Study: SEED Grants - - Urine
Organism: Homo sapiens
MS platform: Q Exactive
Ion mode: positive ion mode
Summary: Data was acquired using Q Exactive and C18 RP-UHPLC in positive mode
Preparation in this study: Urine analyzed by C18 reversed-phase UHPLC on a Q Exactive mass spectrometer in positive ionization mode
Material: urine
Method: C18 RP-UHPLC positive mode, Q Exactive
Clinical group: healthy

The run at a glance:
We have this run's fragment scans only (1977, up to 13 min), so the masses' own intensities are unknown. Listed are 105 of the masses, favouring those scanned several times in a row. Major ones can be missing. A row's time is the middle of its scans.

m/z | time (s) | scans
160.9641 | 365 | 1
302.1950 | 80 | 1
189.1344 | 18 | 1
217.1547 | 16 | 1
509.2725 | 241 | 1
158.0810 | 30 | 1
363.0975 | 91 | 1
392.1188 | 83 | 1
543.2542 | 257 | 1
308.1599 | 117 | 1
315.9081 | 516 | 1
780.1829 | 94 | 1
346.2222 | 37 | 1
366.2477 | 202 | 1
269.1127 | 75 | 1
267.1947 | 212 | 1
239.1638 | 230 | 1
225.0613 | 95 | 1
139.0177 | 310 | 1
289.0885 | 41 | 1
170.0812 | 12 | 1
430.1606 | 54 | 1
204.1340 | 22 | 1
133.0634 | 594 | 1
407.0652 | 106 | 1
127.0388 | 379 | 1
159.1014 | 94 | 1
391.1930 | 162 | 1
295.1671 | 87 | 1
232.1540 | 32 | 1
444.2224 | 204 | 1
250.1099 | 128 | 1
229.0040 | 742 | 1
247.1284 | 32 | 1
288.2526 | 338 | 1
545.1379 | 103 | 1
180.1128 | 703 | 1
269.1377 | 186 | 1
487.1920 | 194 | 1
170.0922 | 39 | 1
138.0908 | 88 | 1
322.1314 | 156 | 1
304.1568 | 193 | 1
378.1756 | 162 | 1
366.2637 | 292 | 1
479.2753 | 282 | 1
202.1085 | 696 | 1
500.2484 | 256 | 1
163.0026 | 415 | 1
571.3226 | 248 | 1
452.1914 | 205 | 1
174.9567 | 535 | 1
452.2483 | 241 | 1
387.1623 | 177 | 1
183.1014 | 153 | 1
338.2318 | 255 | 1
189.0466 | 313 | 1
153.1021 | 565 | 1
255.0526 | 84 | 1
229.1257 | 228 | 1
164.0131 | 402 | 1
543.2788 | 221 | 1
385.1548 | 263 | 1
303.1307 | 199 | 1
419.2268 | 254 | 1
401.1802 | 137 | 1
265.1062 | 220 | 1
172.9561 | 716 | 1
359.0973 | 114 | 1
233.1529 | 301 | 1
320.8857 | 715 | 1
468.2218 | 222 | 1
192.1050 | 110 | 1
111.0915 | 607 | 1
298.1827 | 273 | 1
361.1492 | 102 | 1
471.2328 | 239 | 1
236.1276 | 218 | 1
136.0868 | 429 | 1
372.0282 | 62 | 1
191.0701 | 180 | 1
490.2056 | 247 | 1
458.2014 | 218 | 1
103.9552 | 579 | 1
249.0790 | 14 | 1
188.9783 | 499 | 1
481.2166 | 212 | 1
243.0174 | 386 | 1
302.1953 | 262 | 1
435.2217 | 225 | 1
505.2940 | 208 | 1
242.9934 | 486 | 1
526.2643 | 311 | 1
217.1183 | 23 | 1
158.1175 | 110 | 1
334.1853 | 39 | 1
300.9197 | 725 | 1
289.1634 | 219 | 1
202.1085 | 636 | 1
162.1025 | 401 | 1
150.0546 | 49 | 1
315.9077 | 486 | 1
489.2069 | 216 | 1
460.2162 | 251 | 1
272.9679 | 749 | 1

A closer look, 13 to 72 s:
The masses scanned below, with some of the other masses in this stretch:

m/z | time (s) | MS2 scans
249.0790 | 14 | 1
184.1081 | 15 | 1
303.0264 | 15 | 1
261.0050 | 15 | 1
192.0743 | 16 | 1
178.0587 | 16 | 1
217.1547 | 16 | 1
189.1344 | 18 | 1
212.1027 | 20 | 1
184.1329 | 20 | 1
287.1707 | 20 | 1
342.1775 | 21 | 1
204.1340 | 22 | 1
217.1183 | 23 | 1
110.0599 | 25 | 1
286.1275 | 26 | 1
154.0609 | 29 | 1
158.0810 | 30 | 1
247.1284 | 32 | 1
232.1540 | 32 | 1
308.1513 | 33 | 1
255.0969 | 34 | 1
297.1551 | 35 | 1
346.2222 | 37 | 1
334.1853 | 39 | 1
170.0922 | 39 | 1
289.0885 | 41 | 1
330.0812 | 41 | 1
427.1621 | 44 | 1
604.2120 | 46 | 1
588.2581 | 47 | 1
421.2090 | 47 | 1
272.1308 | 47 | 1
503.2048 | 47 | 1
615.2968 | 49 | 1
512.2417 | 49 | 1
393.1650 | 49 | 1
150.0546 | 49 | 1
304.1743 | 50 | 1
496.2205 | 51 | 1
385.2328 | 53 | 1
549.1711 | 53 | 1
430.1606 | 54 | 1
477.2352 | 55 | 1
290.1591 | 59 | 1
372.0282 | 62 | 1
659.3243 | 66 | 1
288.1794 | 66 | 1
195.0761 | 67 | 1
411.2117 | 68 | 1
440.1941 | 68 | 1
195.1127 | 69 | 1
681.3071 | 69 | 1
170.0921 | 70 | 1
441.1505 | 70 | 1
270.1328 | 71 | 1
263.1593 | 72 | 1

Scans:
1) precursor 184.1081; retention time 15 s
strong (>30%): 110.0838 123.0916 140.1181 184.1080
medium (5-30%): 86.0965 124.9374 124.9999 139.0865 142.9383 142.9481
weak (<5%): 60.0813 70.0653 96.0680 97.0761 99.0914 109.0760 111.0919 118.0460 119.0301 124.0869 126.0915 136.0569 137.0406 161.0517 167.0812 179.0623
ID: Ion C8H14N3O2+, likely [M+H]+ of C8H13N3O2; structure open.
Possible structures (probability):
  2-amino-3-(2,3-dimethylimidazol-4-yl)propanoic acid, Cc1ncc(CC(N)C(=O)O)n1C as [M+H]+, p=0.14
  2-amino-3-(1,3-dimethylimidazol-1-ium-4-yl)propanoic acid, Cn1c[n+](C)cc1CC(N)C(=O)O as [M]+, p=0.09
  2-amino-3-(3,5-dimethylimidazol-4-yl)propanoic acid, Cc1ncn(C)c1CC(N)C(=O)O as [M+H]+, p=0.04
  2-amino-3-(3-ethylimidazol-4-yl)propanoic acid, CCn1cncc1CC(N)C(=O)O as [M+H]+, p=0.03
  other, p=0.70
Fragment ions:
  184.1080: C8H14N3O2+ precursor
  167.0812: C8H11N2O2+
  140.1181: C7H14N3+
  139.0865: C7H11N2O+
  126.0915: C7H12NO+
  123.0916: C7H11N2+
  111.0919: C6H11N2+
  109.0760: C6H9N2+
  99.0914: C5H11N2+
  97.0761: C5H9N2+
  86.0965: C5H12N+
  70.0653: C4H8N+
  60.0813: C3H10N+

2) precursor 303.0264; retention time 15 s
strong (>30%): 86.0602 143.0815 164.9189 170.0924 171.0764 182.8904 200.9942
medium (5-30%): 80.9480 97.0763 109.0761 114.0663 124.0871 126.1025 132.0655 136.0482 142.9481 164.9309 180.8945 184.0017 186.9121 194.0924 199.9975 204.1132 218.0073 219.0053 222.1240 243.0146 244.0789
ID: Low-mass fragments fit 109.0761 C6H9N2+, 97.0763 C5H9N2+, 86.0602 C4H8NO+.

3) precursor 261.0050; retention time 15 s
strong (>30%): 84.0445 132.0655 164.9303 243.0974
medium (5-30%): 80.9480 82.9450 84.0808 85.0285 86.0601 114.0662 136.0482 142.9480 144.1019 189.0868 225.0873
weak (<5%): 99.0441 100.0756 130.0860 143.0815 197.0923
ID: Low-mass fragments fit 85.0285 C4H5O2+.

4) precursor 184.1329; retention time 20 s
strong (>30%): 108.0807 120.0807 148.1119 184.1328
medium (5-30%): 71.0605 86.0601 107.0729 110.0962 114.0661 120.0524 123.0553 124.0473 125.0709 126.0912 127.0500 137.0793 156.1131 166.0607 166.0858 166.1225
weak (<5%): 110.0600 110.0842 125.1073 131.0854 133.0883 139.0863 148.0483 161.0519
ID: Ion C10H18NO2+, likely [M+H]+ of C10H17NO2; structure open.
Possible structures for C10H17NO2 [M+H]+ (probability):
  2-[4-[(E)-hydroxyiminomethyl]cyclohex-3-en-1-yl]propan-2-ol, CC(C)(O)C1CC=C(C=NO)CC1, p=0.07
  6-(3-aminoprop-1-en-2-yl)-3-methylcyclohex-3-ene-1,2-diol, C=C(CN)C1CC=C(C)C(O)C1O, p=0.03
  other, p=0.90
Fragment ions:
  184.1328: C10H18NO2+ precursor
  166.1225: C10H16NO+
  148.1119: C10H14N+
  131.0854: C10H11+
  126.0912: C7H12NO+
  120.0807: C8H10N+
  110.0962: C7H12N+
  110.0600: C6H8NO+
  108.0807: C7H10N+
  107.0729: C7H9N+•
  86.0601: C4H8NO+

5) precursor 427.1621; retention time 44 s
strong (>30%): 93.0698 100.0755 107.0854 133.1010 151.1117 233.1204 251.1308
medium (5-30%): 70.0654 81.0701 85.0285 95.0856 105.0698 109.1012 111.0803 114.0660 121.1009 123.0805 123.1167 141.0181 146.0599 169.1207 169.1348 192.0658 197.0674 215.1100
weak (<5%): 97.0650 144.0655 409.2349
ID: Neutral losses: C6H8O6 to 251.1308. Low-mass fragments fit 151.1117 C10H15O+, 141.0181 C6H5O4+, 133.1010 C10H13+, 123.1167 C9H15+, 123.0805 C8H11O+, 121.1009 C9H13+, 114.0660 C4H8N3O+, 111.0803 C7H11O+, 109.1012 C8H13+, 107.0854 C8H11+, 105.0698 C8H9+, 100.0755 C5H10NO+, 95.0856 C7H11+, 93.0698 C7H9+, 85.0285 C4H5O2+, 81.0701 C6H9+, 70.0654 C4H8N+.

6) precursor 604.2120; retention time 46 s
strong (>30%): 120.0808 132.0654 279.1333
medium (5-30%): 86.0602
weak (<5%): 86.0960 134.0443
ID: Low-mass fragments fit 132.0654 C5H10NO3+, 120.0808 C8H10N+, 86.0602 C4H8NO+.

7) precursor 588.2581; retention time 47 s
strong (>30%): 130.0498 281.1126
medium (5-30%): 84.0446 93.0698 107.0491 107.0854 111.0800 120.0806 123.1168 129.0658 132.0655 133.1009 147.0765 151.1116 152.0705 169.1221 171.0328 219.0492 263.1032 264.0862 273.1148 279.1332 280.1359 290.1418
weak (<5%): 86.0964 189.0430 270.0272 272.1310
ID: Low-mass fragments fit 169.1221 C10H17O2+, 152.0705 C8H10NO2+, 151.1116 C10H15O+, 147.0765 C5H11N2O3+, 133.1009 C10H13+, 132.0655 C5H10NO3+, 130.0498 C5H8NO3+, 129.0658 C5H9N2O2+, 123.1168 C9H15+, 120.0806 C8H10N+, 111.0800 C7H11O+, 107.0854 C8H11+, 107.0491 C7H7O+, 93.0698 C7H9+, 84.0446 C4H6NO+.

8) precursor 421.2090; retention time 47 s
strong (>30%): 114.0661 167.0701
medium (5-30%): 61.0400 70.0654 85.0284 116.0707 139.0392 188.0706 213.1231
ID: Low-mass fragments fit 139.0392 C7H7O3+, 116.0707 C5H10NO2+, 114.0661 C4H8N3O+, 85.0284 C4H5O2+, 70.0654 C4H8N+.

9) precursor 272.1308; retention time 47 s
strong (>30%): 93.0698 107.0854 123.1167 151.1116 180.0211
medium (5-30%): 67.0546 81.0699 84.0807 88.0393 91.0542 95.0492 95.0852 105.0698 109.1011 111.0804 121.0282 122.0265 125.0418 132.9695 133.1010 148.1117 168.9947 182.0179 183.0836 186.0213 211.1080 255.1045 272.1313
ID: Best ion formula, uncertain: C13H22NO3S+.
Possible structures for C13H21NO3S [M+H]+ (probability):
  C=CCNS(=O)(=O)CC12CCC(CC1=O)C2(C)C, p=0.38
  CC1(C)C2CCC1(CS(=O)(=O)NC1CC1)C(=O)C2, p=0.06
  C=C(C)C1CC(=O)C(C)C(SCC(N)C(=O)O)C1, p=0.05
  other, p=0.51
Fragment ions:
  272.1313: C13H22NO3S+ precursor
  255.1045: C13H19O3S+
  186.0213: C7H8NO3S+
  183.0836: C10H15OS+
  151.1116: C10H15O+
  148.1117: C10H14N+
  133.1010: C10H13+
  125.0418: C7H9S+
  123.1167: C9H15+
  122.0265: C3H8NO2S+
  121.0282: C7H5O2+
  111.0804: C7H11O+
  109.1011: C8H13+
  107.0854: C8H11+
  105.0698: C8H9+
  95.0852: C7H11+
  95.0492: C6H7O+
  93.0698: C7H9+
  91.0542: C7H7+
  88.0393: C3H6NO2+
  84.0807: C5H10N+
  81.0699: C6H9+
  67.0546: C5H7+

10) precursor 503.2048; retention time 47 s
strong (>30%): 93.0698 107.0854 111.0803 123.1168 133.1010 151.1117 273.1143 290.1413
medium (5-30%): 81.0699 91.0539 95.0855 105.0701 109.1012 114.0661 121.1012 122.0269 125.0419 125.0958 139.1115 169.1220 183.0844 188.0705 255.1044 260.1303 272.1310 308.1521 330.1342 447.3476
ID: Candidate ion formulas, none certain: C22H35N2O9S+, score 0.11. Low-mass fragments fit 169.1220 C10H17O2+, 151.1117 C10H15O+, 139.1115 C9H15O+, 133.1010 C10H13+, 125.0958 C8H13O+, 123.1168 C9H15+, 121.1012 C9H13+, 114.0661 C4H8N3O+, 111.0803 C7H11O+, 109.1012 C8H13+, 107.0854 C8H11+, 105.0701 C8H9+, 95.0855 C7H11+, 93.0698 C7H9+, 91.0539 C7H7+, 81.0699 C6H9+.

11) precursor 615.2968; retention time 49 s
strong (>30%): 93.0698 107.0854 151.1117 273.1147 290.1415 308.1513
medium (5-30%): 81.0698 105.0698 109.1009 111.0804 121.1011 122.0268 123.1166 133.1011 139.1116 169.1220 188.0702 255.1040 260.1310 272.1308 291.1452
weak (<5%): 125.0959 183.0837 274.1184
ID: Candidate ion formulas, none certain: C25H47N2O15+, score 0.16. Low-mass fragments fit 169.1220 C10H17O2+, 151.1117 C10H15O+, 139.1116 C9H15O+, 133.1011 C10H13+, 123.1166 C9H15+, 121.1011 C9H13+, 111.0804 C7H11O+, 109.1009 C8H13+, 107.0854 C8H11+, 105.0698 C8H9+, 93.0698 C7H9+, 81.0698 C6H9+.

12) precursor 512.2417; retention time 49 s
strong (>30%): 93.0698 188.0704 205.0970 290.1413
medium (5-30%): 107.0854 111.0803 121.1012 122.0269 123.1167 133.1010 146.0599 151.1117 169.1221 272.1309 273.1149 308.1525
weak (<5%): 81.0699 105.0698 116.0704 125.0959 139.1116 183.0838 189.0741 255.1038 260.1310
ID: Candidate ion formulas, none certain: C24H38N3O7S+, score 0.41. Low-mass fragments fit 169.1221 C10H17O2+, 151.1117 C10H15O+, 133.1010 C10H13+, 123.1167 C9H15+, 121.1012 C9H13+, 111.0803 C7H11O+, 107.0854 C8H11+, 93.0698 C7H9+.

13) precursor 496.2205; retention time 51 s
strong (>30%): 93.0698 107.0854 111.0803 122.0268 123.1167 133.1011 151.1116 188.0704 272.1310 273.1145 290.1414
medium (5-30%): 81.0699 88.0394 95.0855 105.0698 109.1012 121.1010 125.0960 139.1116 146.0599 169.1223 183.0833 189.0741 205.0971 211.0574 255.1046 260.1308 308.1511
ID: Candidate ion formulas, none certain: C21H38NO10S+, score 0.48. Low-mass fragments fit 169.1223 C10H17O2+, 151.1116 C10H15O+, 139.1116 C9H15O+, 133.1011 C10H13+, 125.0960 C8H13O+, 123.1167 C9H15+, 121.1010 C9H13+, 111.0803 C7H11O+, 109.1012 C8H13+, 107.0854 C8H11+, 105.0698 C8H9+, 95.0855 C7H11+, 93.0698 C7H9+, 88.0394 C3H6NO2+, 81.0699 C6H9+.

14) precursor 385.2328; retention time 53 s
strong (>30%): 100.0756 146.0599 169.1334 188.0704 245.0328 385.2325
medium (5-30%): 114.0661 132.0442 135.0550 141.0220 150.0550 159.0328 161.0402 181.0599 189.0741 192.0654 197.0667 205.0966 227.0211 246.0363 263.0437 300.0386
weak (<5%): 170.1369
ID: Low-mass fragments fit 169.1334 C9H17N2O+, 114.0661 C4H8N3O+, 100.0756 C5H10NO+.

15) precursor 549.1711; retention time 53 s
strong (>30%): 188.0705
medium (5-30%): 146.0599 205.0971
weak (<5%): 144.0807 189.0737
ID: Candidate ion formulas, none certain: C25H29N2O12+, score 0.47.

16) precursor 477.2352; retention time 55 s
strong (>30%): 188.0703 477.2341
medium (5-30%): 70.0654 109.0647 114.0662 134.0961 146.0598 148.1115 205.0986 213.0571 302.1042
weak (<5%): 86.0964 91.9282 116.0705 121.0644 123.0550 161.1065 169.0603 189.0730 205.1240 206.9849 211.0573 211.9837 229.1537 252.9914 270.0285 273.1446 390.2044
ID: Low-mass fragments fit 169.0603 C7H9N2O3+, 148.1115 C10H14N+, 134.0961 C9H12N+, 123.0550 C6H7N2O+, 121.0644 C8H9O+, 116.0705 C5H10NO2+, 114.0662 C4H8N3O+, 109.0647 C7H9O+, 86.0964 C5H12N+, 70.0654 C4H8N+.

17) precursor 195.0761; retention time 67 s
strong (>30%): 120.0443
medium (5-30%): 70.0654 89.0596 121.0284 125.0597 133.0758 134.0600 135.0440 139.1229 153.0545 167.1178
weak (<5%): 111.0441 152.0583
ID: Ion C9H11N2O3+, likely [M+H]+ of C9H10N2O3; structure open.
Possible structures for C9H10N2O3 [M+H]+ (probability):
  4-Aminohippuric acid, Nc1ccc(C(=O)NCC(=O)O)cc1, p=0.25
  other, p=0.75
Fragment ions:
  153.0545: C8H9O3+
  135.0440: C8H7O2+
  134.0600: C8H8NO+
  133.0758: C8H9N2+
  125.0597: C7H9O2+
  121.0284: C7H5O2+
  120.0443: C7H6NO+
  111.0441: C6H7O2+
  70.0654: C4H8N+

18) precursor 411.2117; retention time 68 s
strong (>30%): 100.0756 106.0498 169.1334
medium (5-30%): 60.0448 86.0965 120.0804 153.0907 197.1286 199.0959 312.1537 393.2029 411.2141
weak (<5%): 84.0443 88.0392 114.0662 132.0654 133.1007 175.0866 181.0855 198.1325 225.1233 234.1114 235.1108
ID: Ion C20H31N2O7+; neutral C20H30N2O7, RDBE 7; structure open.
Fragment ions:
  411.2141: C20H31N2O7+ precursor
  393.2029: C20H29N2O6+
  234.1114: C13H16NO3+
  199.0959: C10H15O4+
  197.1286: C10H17N2O2+
  181.0855: C10H13O3+
  169.1334: C9H17N2O+
  153.0907: C9H13O2+
  132.0654: C5H10NO3+
  120.0804: C8H10N+
  106.0498: C3H8NO3+
  100.0756: C5H10NO+
  86.0965: C5H12N+
  60.0448: C2H6NO+

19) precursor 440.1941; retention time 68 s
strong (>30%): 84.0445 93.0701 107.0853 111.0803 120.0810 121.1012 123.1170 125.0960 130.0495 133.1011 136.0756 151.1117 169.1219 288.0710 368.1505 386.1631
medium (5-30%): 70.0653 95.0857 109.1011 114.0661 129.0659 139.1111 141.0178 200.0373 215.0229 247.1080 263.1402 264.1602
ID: Candidate ion formulas, none certain: C20H31N3O6P+, score 0.25; C21H31ClN3O5+, score 0.10. Neutral losses: 3 H2O to 386.1631. Low-mass fragments fit 169.1219 C10H17O2+, 151.1117 C10H15O+, 136.0756 C8H10NO+, 133.1011 C10H13+, 130.0495 C5H8NO3+, 129.0659 C5H9N2O2+, 125.0960 C8H13O+, 123.1170 C9H15+, 121.1012 C9H13+, 120.0810 C8H10N+, 114.0661 C4H8N3O+, 111.0803 C7H11O+, 109.1011 C8H13+, 107.0853 C8H11+, 95.0857 C7H11+, 93.0701 C7H9+, 84.0445 C4H6NO+, 70.0653 C4H8N+.

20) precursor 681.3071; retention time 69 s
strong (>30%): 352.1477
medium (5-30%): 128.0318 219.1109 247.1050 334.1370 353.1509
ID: Best ion formula, uncertain: C28H46N6NaO12+. This ion alone may not settle the call.
Fragment ions:
  352.1477: C14H23N3NaO6+
  334.1370: C14H21N3NaO5+
  247.1050: C11H16N2NaO3+
  219.1109: C10H16N2NaO2+
  128.0318: C3H7NNaO3+

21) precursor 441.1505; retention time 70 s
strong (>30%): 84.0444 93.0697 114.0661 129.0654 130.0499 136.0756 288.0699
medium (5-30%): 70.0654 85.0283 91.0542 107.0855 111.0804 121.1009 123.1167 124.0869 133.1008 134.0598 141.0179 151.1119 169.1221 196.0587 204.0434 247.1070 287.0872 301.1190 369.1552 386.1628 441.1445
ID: Ion C19H25N2O10+, likely [M+H]+ of C19H24N2O10; structure open.
Possible structures for C19H24N2O10 [M+H]+ (probability):
  NC(=O)CCC(NC(=O)Cc1ccccc1)C(=O)OC1OC(C(=O)O)C(O)C(O)C1O (in silico), p=0.10
  other, p=0.90
Fragment ions:
  369.1552: C18H25O8+
  301.1190: C16H17N2O4+
  287.0872: C11H15N2O7+
  247.1070: C13H15N2O3+
  169.1221: C10H17O2+
  151.1119: C10H15O+
  141.0179: C6H5O4+
  136.0756: C8H10NO+
  134.0598: C8H8NO+
  133.1008: C10H13+
  130.0499: C5H8NO3+
  129.0654: C5H9N2O2+
  123.1167: C9H15+
  121.1009: C9H13+
  111.0804: C7H11O+
  107.0855: C8H11+
  93.0697: C7H9+
  91.0542: C7H7+
  85.0283: C4H5O2+
  84.0444: C4H6NO+
  70.0654: C4H8N+

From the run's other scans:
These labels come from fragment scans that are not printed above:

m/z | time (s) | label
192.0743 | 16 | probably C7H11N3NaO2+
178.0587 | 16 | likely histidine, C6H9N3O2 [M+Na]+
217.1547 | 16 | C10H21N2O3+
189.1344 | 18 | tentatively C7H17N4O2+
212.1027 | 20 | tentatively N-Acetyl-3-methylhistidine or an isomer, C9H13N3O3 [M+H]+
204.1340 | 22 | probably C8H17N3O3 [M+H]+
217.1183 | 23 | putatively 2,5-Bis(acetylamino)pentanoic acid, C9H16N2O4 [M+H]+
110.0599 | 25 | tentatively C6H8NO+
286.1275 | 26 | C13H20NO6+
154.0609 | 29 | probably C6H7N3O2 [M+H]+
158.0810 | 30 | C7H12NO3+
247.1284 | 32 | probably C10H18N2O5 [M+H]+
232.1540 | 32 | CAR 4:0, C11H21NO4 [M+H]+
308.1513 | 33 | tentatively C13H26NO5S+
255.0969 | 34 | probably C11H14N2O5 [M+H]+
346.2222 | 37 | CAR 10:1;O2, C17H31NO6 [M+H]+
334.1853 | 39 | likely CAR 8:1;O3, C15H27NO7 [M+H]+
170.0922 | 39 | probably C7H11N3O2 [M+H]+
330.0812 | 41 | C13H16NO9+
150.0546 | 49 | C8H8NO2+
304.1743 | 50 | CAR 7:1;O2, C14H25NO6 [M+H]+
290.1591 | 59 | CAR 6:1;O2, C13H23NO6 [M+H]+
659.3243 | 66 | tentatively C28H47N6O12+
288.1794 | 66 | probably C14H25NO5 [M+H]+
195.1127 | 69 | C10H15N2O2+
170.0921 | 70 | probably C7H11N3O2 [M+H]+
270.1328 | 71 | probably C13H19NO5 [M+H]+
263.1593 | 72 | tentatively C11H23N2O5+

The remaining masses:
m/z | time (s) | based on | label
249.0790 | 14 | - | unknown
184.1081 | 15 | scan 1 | probably C8H13N3O2 [M+H]+
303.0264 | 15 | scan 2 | unknown
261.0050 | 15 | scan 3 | unknown
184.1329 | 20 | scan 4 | probably C10H17NO2 [M+H]+
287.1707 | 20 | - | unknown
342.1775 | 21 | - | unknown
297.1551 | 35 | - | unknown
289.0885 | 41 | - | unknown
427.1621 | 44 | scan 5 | unknown
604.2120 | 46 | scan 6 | unknown
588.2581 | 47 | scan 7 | unknown
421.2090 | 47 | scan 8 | unknown
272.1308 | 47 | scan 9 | tentatively C13H22NO3S+
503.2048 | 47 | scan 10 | unknown
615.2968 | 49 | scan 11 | unknown
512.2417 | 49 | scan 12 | unknown
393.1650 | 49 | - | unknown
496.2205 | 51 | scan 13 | unknown
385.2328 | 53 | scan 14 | unknown
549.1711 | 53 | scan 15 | unknown
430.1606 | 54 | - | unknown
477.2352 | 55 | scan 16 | unknown
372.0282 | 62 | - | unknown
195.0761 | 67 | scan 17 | probably C9H10N2O3 [M+H]+
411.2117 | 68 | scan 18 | C20H31N2O7+
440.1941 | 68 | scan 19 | unknown
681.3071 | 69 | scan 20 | tentatively C28H46N6NaO12+
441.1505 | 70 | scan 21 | probably C19H24N2O10 [M+H]+